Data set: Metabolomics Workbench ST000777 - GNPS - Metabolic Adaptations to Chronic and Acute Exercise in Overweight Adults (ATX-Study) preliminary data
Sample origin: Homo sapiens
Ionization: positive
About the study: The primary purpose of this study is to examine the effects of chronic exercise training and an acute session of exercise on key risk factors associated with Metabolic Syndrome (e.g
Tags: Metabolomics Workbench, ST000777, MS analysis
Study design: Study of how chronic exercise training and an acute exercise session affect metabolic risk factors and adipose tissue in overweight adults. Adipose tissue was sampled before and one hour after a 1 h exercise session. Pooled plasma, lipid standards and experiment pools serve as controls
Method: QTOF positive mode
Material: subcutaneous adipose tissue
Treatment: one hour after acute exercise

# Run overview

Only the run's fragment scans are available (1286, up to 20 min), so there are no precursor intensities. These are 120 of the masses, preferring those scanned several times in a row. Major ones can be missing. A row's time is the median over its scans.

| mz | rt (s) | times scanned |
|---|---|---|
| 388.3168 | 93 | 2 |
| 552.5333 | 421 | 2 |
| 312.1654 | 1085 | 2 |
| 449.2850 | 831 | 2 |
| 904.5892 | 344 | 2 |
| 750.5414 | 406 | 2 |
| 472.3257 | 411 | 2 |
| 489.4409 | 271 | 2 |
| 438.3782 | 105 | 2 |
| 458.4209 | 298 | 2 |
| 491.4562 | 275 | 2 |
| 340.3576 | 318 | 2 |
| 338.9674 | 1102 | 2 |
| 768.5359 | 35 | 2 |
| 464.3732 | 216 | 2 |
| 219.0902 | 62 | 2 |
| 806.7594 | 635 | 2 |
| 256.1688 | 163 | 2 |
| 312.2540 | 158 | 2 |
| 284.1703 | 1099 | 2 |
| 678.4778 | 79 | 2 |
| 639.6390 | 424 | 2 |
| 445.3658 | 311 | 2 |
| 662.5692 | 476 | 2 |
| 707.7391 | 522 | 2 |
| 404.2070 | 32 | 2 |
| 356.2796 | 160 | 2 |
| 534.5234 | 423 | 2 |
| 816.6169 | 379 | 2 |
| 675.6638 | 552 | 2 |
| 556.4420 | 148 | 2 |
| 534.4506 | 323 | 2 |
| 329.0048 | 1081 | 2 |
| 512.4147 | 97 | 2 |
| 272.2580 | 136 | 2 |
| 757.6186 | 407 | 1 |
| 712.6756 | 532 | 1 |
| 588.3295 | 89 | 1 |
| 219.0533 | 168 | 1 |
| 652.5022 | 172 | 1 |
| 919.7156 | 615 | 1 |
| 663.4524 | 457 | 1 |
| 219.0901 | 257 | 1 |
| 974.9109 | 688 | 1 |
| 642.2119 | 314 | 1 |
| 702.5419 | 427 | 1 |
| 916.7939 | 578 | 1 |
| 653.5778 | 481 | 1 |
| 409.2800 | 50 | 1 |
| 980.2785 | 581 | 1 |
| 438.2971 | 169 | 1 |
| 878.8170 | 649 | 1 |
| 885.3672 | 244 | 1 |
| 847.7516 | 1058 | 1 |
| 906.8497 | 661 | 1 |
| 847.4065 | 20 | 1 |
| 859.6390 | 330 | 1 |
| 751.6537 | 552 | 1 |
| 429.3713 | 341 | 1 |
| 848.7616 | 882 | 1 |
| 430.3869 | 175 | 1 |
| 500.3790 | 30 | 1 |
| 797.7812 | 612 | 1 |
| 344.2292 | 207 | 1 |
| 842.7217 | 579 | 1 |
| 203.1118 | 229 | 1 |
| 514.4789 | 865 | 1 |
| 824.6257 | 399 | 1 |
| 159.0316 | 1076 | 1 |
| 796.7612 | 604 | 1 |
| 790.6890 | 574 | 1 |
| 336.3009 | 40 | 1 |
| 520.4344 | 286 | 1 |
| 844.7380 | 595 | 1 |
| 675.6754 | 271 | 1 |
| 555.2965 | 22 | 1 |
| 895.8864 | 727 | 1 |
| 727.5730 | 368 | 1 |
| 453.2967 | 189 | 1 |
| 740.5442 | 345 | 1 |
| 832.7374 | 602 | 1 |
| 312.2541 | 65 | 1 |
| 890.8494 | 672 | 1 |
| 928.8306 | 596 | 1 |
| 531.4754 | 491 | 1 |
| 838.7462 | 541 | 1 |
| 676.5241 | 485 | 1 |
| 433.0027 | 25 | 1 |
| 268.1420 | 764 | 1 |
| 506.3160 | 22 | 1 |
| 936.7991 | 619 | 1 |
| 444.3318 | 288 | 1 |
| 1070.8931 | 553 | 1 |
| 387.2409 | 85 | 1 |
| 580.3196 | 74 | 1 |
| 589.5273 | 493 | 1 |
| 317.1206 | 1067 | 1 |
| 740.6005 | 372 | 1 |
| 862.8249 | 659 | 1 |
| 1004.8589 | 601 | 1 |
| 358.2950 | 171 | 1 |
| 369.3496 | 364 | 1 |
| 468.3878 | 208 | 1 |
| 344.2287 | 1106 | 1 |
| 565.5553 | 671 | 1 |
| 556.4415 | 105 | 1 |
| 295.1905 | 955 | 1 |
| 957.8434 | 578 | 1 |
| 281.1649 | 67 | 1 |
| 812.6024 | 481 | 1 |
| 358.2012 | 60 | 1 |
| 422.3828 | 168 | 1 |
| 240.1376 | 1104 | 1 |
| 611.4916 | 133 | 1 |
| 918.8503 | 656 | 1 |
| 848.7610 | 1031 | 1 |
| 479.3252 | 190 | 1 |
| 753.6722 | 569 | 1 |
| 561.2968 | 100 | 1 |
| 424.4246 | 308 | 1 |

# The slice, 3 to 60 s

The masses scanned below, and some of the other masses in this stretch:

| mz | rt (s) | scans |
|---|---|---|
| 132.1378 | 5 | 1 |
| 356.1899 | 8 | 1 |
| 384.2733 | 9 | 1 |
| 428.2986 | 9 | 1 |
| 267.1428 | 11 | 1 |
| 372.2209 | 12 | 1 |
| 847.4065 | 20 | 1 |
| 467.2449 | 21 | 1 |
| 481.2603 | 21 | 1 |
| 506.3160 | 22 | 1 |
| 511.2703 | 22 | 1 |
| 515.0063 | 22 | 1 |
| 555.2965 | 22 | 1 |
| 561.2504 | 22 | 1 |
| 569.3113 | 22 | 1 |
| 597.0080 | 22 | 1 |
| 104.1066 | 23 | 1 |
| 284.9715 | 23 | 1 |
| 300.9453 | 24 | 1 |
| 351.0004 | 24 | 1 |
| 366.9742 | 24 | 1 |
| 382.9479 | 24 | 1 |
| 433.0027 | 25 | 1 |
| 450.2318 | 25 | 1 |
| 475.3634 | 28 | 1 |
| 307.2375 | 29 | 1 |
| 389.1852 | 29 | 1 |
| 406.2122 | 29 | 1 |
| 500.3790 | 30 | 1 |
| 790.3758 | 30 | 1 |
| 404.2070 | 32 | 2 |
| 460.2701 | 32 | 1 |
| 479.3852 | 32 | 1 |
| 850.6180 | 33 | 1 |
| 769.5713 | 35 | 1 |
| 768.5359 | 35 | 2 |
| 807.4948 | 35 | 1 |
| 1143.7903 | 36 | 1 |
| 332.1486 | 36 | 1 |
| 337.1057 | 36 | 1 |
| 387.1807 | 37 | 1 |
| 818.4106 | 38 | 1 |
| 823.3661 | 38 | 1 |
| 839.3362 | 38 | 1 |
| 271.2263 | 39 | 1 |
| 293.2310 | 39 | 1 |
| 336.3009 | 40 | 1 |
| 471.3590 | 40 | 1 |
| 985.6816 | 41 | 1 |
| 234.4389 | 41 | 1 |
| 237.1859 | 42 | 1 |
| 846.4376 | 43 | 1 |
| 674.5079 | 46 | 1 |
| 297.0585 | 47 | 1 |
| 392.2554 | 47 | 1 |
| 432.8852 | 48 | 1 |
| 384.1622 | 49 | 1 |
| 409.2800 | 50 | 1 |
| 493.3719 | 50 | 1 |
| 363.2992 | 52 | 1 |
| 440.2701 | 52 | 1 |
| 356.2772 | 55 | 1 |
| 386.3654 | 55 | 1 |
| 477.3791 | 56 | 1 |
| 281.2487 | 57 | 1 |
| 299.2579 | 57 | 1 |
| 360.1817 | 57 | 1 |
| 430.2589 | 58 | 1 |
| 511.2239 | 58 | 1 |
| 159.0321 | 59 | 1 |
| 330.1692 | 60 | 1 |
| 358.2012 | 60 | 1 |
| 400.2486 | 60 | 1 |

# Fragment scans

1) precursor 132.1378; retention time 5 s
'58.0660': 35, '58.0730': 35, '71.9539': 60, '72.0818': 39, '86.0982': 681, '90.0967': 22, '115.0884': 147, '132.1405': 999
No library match. No confident formula. Fragments with one fitting formula: 72.0818 C4H10N+, 58.0660 C3H8N+.

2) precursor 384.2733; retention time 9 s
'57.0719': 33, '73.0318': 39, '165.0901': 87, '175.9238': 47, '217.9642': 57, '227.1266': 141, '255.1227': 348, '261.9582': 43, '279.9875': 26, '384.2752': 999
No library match. Ranked ion formulas (unconfirmed): C21H38NO5+, score 0.38.

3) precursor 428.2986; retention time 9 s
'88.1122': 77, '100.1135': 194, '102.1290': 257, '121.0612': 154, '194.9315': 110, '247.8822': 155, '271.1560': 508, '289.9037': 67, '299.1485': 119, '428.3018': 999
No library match. No confident formula. Fragments with one fitting formula: 102.1290 C6H16N+, 88.1122 C5H14N+.

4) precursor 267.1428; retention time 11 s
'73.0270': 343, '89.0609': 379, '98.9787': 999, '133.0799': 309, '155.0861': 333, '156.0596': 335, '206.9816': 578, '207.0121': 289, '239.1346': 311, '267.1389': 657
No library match. No confident formula. Fragments with one fitting formula: 89.0609 C4H9O2+.

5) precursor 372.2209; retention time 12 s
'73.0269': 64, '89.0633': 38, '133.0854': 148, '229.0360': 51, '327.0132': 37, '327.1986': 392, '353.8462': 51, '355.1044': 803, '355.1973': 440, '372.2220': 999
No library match. No confident formula. Losses from the precursor: NH3 to 355.1973, CH3NO to 327.1986.

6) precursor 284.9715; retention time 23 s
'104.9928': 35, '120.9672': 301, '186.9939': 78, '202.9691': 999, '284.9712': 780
Likely inorganic or metal-containing ion.

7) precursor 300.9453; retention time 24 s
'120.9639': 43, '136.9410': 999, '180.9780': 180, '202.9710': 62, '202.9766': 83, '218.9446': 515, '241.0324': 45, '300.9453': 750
Likely inorganic or metal-containing ion.

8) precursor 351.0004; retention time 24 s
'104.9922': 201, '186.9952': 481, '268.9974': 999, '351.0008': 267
Probably not a sample metabolite as such: salt cluster ion, C8H12O8Na5+.

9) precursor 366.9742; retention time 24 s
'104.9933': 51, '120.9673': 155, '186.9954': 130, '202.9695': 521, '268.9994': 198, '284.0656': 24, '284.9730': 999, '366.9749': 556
Likely inorganic or metal-containing ion.

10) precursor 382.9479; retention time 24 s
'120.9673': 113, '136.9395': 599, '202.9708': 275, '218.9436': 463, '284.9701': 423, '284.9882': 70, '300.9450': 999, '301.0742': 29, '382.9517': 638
Likely inorganic or metal-containing ion.

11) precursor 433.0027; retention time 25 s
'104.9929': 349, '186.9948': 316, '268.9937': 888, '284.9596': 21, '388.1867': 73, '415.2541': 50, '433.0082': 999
Probably not a sample metabolite as such: salt cluster ion, C10H15O10Na6+.

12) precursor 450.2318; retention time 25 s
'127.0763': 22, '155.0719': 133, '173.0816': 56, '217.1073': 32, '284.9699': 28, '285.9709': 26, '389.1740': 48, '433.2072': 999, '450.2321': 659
Likely 1,4,7,14,17,20-hexaoxacyclohexacosane-8,13,21,26-tetrone, O=C1CCCCC(=O)OCCOCCOC(=O)CCCCC(=O)OCCOCCO1 (C20H32O10, [M+NH4]+).
Chance of each structure for C20H32O10 [M+NH4]+:
74% 1,4,7,14,17,20-hexaoxacyclohexacosane-8,13,21,26-tetrone, O=C1CCCCC(=O)OCCOCCOC(=O)CCCCC(=O)OCCOCCO1
26% other
Fragment ions:
173.0816 = C8H13O4+
433.2072 = C20H33O10+ (NH3 lost)
450.2321 = C20H36NO10+ precursor

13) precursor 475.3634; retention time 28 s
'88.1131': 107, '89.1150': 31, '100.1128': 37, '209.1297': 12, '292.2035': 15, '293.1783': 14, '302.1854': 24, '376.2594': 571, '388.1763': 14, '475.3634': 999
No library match. Ranked ion formulas (unconfirmed): C27H47N4O3+, score 0.15. Fragments with one fitting formula: 100.1128 C6H14N+, 88.1131 C5H14N+.

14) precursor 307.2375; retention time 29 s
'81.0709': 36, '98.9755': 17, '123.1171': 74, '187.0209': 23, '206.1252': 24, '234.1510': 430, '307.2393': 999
Composition C18H31N2O2+; not identified further. This scan alone may not settle the call.

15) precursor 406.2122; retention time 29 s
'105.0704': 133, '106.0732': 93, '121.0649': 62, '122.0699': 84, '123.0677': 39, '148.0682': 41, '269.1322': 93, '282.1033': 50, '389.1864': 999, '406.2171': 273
Best ion formula, uncertain: C22H30NO6+. What was isolated is the M+2 isotope of that ion.

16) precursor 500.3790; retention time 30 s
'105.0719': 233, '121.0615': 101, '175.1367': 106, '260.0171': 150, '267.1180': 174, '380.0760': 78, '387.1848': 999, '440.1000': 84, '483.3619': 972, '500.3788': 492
Composition C24H54NO9+; not identified further. This scan alone may not settle the call.

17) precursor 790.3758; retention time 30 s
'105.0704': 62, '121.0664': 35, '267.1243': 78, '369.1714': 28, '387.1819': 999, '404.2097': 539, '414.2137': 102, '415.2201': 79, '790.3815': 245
Best ion formula, uncertain: C44H56NO12+. This ion alone may not settle the call.
Fragment ions:
105.0704 = C8H9+
267.1243 = C14H19O5+
387.1819 = C22H27O6+
404.2097 = C22H30NO6+
414.2137 = C20H32NO8+
790.3815 = C44H56NO12+ precursor

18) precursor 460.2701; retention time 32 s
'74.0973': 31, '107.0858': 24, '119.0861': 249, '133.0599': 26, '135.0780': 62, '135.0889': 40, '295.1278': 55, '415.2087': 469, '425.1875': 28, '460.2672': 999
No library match. No confident formula. Fragments with one fitting formula: 119.0861 C9H11+, 107.0858 C8H11+, 74.0973 C4H12N+.

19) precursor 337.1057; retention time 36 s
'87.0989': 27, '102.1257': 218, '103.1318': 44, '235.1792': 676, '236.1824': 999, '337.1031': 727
Best ion formula, uncertain: C18H18NaO5+. This ion alone may not settle the call. Some main peaks are unassigned, so the spectrum may be mixed.

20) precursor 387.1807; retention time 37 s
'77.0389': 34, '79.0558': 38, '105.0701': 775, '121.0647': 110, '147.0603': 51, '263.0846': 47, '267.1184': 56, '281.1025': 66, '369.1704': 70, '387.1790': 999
C22H27O6+; most likely C22H26O6 as [M+H]+. No structure assigned.
Chance of each structure for C22H26O6 [M+H]+:
51% Cc1ccc(C2OC3COC(c4ccc(C)cc4)OC3C(C(O)CO)O2)cc1
5% Cc1ccc(C2OCC(C3OC(c4ccc(C)cc4)OC3C(O)CO)O2)cc1
4% Cc1ccc(C2OCC(C(O)C(O)C3COC(c4ccc(C)cc4)O3)O2)cc1
40% other
Fragment ions:
77.0389 = C6H5+
105.0701 = C8H9+
121.0647 = C8H9O+
267.1184 = C21H15+
281.1025 = C14H17O6+
369.1704 = C22H25O5+ (H2O lost)
387.1790 = C22H27O6+ precursor

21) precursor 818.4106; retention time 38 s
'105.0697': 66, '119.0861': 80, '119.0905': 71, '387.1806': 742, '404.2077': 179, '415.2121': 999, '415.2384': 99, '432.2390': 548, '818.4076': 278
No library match. No confident formula. Fragments with one fitting formula: 119.0861 C9H11+, 105.0697 C8H9+.

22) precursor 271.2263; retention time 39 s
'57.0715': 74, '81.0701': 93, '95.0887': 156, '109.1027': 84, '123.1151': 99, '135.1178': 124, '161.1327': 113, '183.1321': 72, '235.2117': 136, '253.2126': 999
Composition C16H31O3+; not identified further. This scan alone may not settle the call.

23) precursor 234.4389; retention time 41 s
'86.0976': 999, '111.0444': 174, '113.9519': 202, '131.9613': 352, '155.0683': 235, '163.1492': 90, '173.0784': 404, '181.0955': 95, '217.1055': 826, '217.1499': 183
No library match. No confident formula.

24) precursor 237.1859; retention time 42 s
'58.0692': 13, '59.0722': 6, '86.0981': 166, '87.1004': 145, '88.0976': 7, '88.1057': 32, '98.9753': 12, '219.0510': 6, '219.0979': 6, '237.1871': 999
Best ion formula, uncertain: C14H23N2O+. What was isolated is the M+2 isotope of that ion.

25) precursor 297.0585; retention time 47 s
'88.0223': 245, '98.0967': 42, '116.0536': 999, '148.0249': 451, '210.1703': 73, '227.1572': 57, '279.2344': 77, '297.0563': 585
Best ion formula, uncertain: C9H17N2O5S2+.
Fragment ions:
88.0223 = C3H6NS+
98.0967 = C6H12N+
116.0536 = C5H10NS+
297.0563 = C9H17N2O5S2+ precursor

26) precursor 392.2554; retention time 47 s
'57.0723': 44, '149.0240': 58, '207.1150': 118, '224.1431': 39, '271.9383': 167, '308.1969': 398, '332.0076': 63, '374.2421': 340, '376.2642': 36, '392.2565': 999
C21H34N3O4+; most likely C21H33N3O4 as [M+H]+. No structure assigned. Likely class: Benzene and substituted derivatives. This scan alone may not settle the call.
Fragment ions:
149.0240 = C8H5O3+
308.1969 = C16H26N3O3+ (C5H8O lost)
374.2421 = C21H32N3O3+ (H2O lost)
392.2565 = C21H34N3O4+ precursor

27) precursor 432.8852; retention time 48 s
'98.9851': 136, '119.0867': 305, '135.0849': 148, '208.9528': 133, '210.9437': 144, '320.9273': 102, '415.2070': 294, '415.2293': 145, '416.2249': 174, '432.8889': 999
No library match. No confident formula. Fragments with one fitting formula: 119.0867 C9H11+.

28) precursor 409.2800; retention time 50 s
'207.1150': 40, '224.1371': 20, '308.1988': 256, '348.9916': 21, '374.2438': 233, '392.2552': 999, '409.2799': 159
Elutes with scan 26, and together they fit one molecule, C21H33N3O4, as [M+H]+ there and [M+NH4]+ here. The ion is then C21H37N4O4+.
Chance of each structure for C21H33N3O4 [M+NH4]+:
17% CC(C)(C)C(=O)Nc1cc(NC(=O)C(C)(C)C)c(O)c(NC(=O)C(C)(C)C)c1 (in silico)
83% other
Fragment ions:
374.2438 = C21H32N3O3+ (H2O + NH3 lost)
392.2552 = C21H34N3O4+ (NH3 lost)
409.2799 = C21H37N4O4+ precursor

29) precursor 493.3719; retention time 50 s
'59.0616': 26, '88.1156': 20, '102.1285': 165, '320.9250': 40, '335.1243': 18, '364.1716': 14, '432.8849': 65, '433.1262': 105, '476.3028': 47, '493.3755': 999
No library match. No confident formula. Fragments with one fitting formula: 102.1285 C6H16N+, 59.0616 C2H7N2+.

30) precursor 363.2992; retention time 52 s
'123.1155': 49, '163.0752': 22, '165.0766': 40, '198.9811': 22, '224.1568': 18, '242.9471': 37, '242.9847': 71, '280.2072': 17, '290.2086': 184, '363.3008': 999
Composition C22H39N2O2+; not identified further. This scan alone may not settle the call.

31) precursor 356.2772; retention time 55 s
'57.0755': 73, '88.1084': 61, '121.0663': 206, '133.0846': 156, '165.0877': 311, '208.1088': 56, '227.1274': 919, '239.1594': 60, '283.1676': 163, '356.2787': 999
[M+NH4]+ of C20H34O4; best candidate, uncertain: CC(C)(C)CC(C)(C)c1ccc(OCCOCCOCCO)cc1. This scan alone may not settle the call.
Chance of each structure for C20H34O4 [M+NH4]+:
60% CC(C)(C)CC(C)(C)c1ccc(OCCOCCOCCO)cc1
40% other
Fragment ions:
227.1274 = C12H19O4+
356.2787 = C20H38NO4+ precursor

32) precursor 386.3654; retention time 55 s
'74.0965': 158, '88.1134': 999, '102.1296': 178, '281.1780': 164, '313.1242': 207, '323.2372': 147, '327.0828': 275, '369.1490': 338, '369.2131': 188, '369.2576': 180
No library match. No confident formula. Fragments with one fitting formula: 74.0965 C4H12N+.

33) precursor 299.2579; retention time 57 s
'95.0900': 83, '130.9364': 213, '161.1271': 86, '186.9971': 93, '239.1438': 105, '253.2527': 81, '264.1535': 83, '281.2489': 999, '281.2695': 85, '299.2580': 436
C18H35O3+; most likely C18H34O3 as [M+H]+. No structure assigned. This scan alone may not settle the call.
Chance of each structure for C18H34O3 [M+H]+:
4% 4-Oxooctadecanoic acid, CCCCCCCCCCCCCCC(=O)CCC(=O)O
3% 10-Oxooctadecanoic acid, CCCCCCCCC(=O)CCCCCCCCC(=O)O
3% 3-oxooctadecanoic acid, CCCCCCCCCCCCCCCC(=O)CC(=O)O
90% other
Fragment ions:
253.2527 = C17H33O+ (CH2O2 lost)
281.2489 = C18H33O2+ (H2O lost)
299.2580 = C18H35O3+ precursor

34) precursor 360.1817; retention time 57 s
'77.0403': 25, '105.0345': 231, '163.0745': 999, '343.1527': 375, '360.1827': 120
[M+NH4]+ of C20H22O5; a weak lead is Di(propylene glycol) dibenzoate, CC(COCC(C)OC(=O)c1ccccc1)OC(=O)c1ccccc1 or something close to it.
Chance of each structure for C20H22O5 [M+NH4]+:
40% Di(propylene glycol) dibenzoate, CC(COCC(C)OC(=O)c1ccccc1)OC(=O)c1ccccc1
8% 3-(3-benzoyloxypropoxy)propyl benzoate, O=C(OCCCOCCCOC(=O)c1ccccc1)c1ccccc1
4% 2-(2-benzoyloxypropoxy)propyl benzoate, CC(COC(=O)c1ccccc1)OCC(C)OC(=O)c1ccccc1
3% 2-(1-benzoyloxypropan-2-yloxy)propyl benzoate, CC(COC(=O)c1ccccc1)OC(C)COC(=O)c1ccccc1
45% other
Fragment ions:
105.0345 = C7H5O+
163.0745 = C10H11O2+
343.1527 = C20H23O5+ (NH3 lost)
360.1827 = C20H26NO5+ precursor

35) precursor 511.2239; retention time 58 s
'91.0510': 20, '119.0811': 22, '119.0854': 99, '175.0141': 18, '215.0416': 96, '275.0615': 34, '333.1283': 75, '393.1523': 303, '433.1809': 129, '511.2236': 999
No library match. No confident formula. Losses from the precursor: C6H6 to 433.1809. Fragments with one fitting formula: 119.0854 C9H11+, 119.0811 C4H11N2O2+.

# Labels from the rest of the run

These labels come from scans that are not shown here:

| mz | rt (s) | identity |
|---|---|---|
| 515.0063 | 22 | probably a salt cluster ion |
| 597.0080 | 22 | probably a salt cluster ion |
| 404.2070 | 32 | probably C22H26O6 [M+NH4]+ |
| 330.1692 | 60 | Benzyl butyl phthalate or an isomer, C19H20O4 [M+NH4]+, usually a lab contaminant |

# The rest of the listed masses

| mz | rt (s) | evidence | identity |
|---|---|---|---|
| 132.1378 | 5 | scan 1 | unassigned |
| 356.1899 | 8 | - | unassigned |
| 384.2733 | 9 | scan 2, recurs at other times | unassigned (perhaps background, or a peak's tail) |
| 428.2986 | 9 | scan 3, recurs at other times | unassigned (perhaps background, or a peak's tail) |
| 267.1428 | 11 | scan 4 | unassigned |
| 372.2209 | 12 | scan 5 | unassigned |
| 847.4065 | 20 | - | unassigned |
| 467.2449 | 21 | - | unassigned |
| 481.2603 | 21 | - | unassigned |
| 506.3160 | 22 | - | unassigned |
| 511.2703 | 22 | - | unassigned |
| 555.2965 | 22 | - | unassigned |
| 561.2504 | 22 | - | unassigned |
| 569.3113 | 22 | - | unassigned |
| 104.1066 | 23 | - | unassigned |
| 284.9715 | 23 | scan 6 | probably an inorganic or metal-containing ion |
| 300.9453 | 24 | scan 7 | probably an inorganic or metal-containing ion |
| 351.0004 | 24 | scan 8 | probably a salt cluster ion |
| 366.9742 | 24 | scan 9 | probably an inorganic or metal-containing ion |
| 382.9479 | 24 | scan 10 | probably an inorganic or metal-containing ion |
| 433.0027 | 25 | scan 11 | probably a salt cluster ion |
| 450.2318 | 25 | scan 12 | likely 1,4,7,14,17,20-hexaoxacyclohexacosane-8,13,21,26-tetrone, C20H32O10 [M+NH4]+, usually a lab contaminant |
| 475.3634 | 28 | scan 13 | unassigned |
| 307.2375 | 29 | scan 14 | probably C18H31N2O2+ |
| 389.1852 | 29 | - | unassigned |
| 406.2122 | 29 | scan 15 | perhaps an isotope peak of C22H30NO6+ |
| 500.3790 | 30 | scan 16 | probably C24H54NO9+ |
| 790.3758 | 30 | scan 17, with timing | probably [2M+NH4]+ of the molecule that gives 404.2070 (C22H26O6) |
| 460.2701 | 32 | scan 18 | unassigned |
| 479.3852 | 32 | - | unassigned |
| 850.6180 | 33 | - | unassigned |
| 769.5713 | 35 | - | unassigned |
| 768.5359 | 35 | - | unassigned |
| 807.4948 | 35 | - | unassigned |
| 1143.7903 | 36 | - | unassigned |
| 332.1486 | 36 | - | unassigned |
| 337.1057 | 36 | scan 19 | tentatively C18H18NaO5+ (the spectrum may be mixed) |
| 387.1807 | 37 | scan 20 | probably C22H26O6 [M+H]+ |
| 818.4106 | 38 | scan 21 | unassigned |
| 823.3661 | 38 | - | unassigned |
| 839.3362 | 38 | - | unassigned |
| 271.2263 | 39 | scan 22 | probably C16H31O3+ |
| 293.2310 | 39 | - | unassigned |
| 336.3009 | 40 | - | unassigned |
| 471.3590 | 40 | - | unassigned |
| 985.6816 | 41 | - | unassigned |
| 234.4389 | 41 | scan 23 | unassigned |
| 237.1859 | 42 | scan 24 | perhaps an isotope peak of C14H23N2O+ |
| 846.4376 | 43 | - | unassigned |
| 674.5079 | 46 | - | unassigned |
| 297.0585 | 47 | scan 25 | tentatively C9H17N2O5S2+ |
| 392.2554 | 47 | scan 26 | probably C21H33N3O4 [M+H]+ |
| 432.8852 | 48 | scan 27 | unassigned |
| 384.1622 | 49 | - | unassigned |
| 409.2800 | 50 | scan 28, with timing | probably [M+NH4]+ of the molecule that gives 392.2554 (C21H33N3O4) |
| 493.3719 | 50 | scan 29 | unassigned |
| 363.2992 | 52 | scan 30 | probably C22H39N2O2+ |
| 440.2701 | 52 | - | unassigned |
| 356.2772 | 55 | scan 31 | tentatively CC(C)(C)CC(C)(C)c1ccc(OCCOCCOCCO)cc1, C20H34O4 [M+NH4]+, usually a lab contaminant |
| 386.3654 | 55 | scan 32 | unassigned |
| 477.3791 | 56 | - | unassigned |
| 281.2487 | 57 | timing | probably [M+H-H2O]+ of the molecule that gives 299.2579 (C18H34O3) |
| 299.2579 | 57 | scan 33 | probably C18H34O3 [M+H]+ |
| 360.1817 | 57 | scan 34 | tentatively Di(propylene glycol) dibenzoate or an isomer, C20H22O5 [M+NH4]+, usually a lab contaminant |
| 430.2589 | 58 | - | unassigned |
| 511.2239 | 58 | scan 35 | unassigned |
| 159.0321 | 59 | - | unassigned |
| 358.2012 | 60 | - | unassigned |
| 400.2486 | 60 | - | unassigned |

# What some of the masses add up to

- At 32 s, 2 masses probably come from one molecule, C22H26O6: 404.2070 [M+NH4]+ and 790.3758 [2M+NH4]+.
- At 47 s, 2 masses probably come from one molecule, C21H33N3O4: 392.2554 [M+H]+ and 409.2800 [M+NH4]+.
- At 57 s, 2 masses probably come from one molecule, C18H34O3: 299.2579 [M+H]+ and 281.2487 [M+H-H2O]+.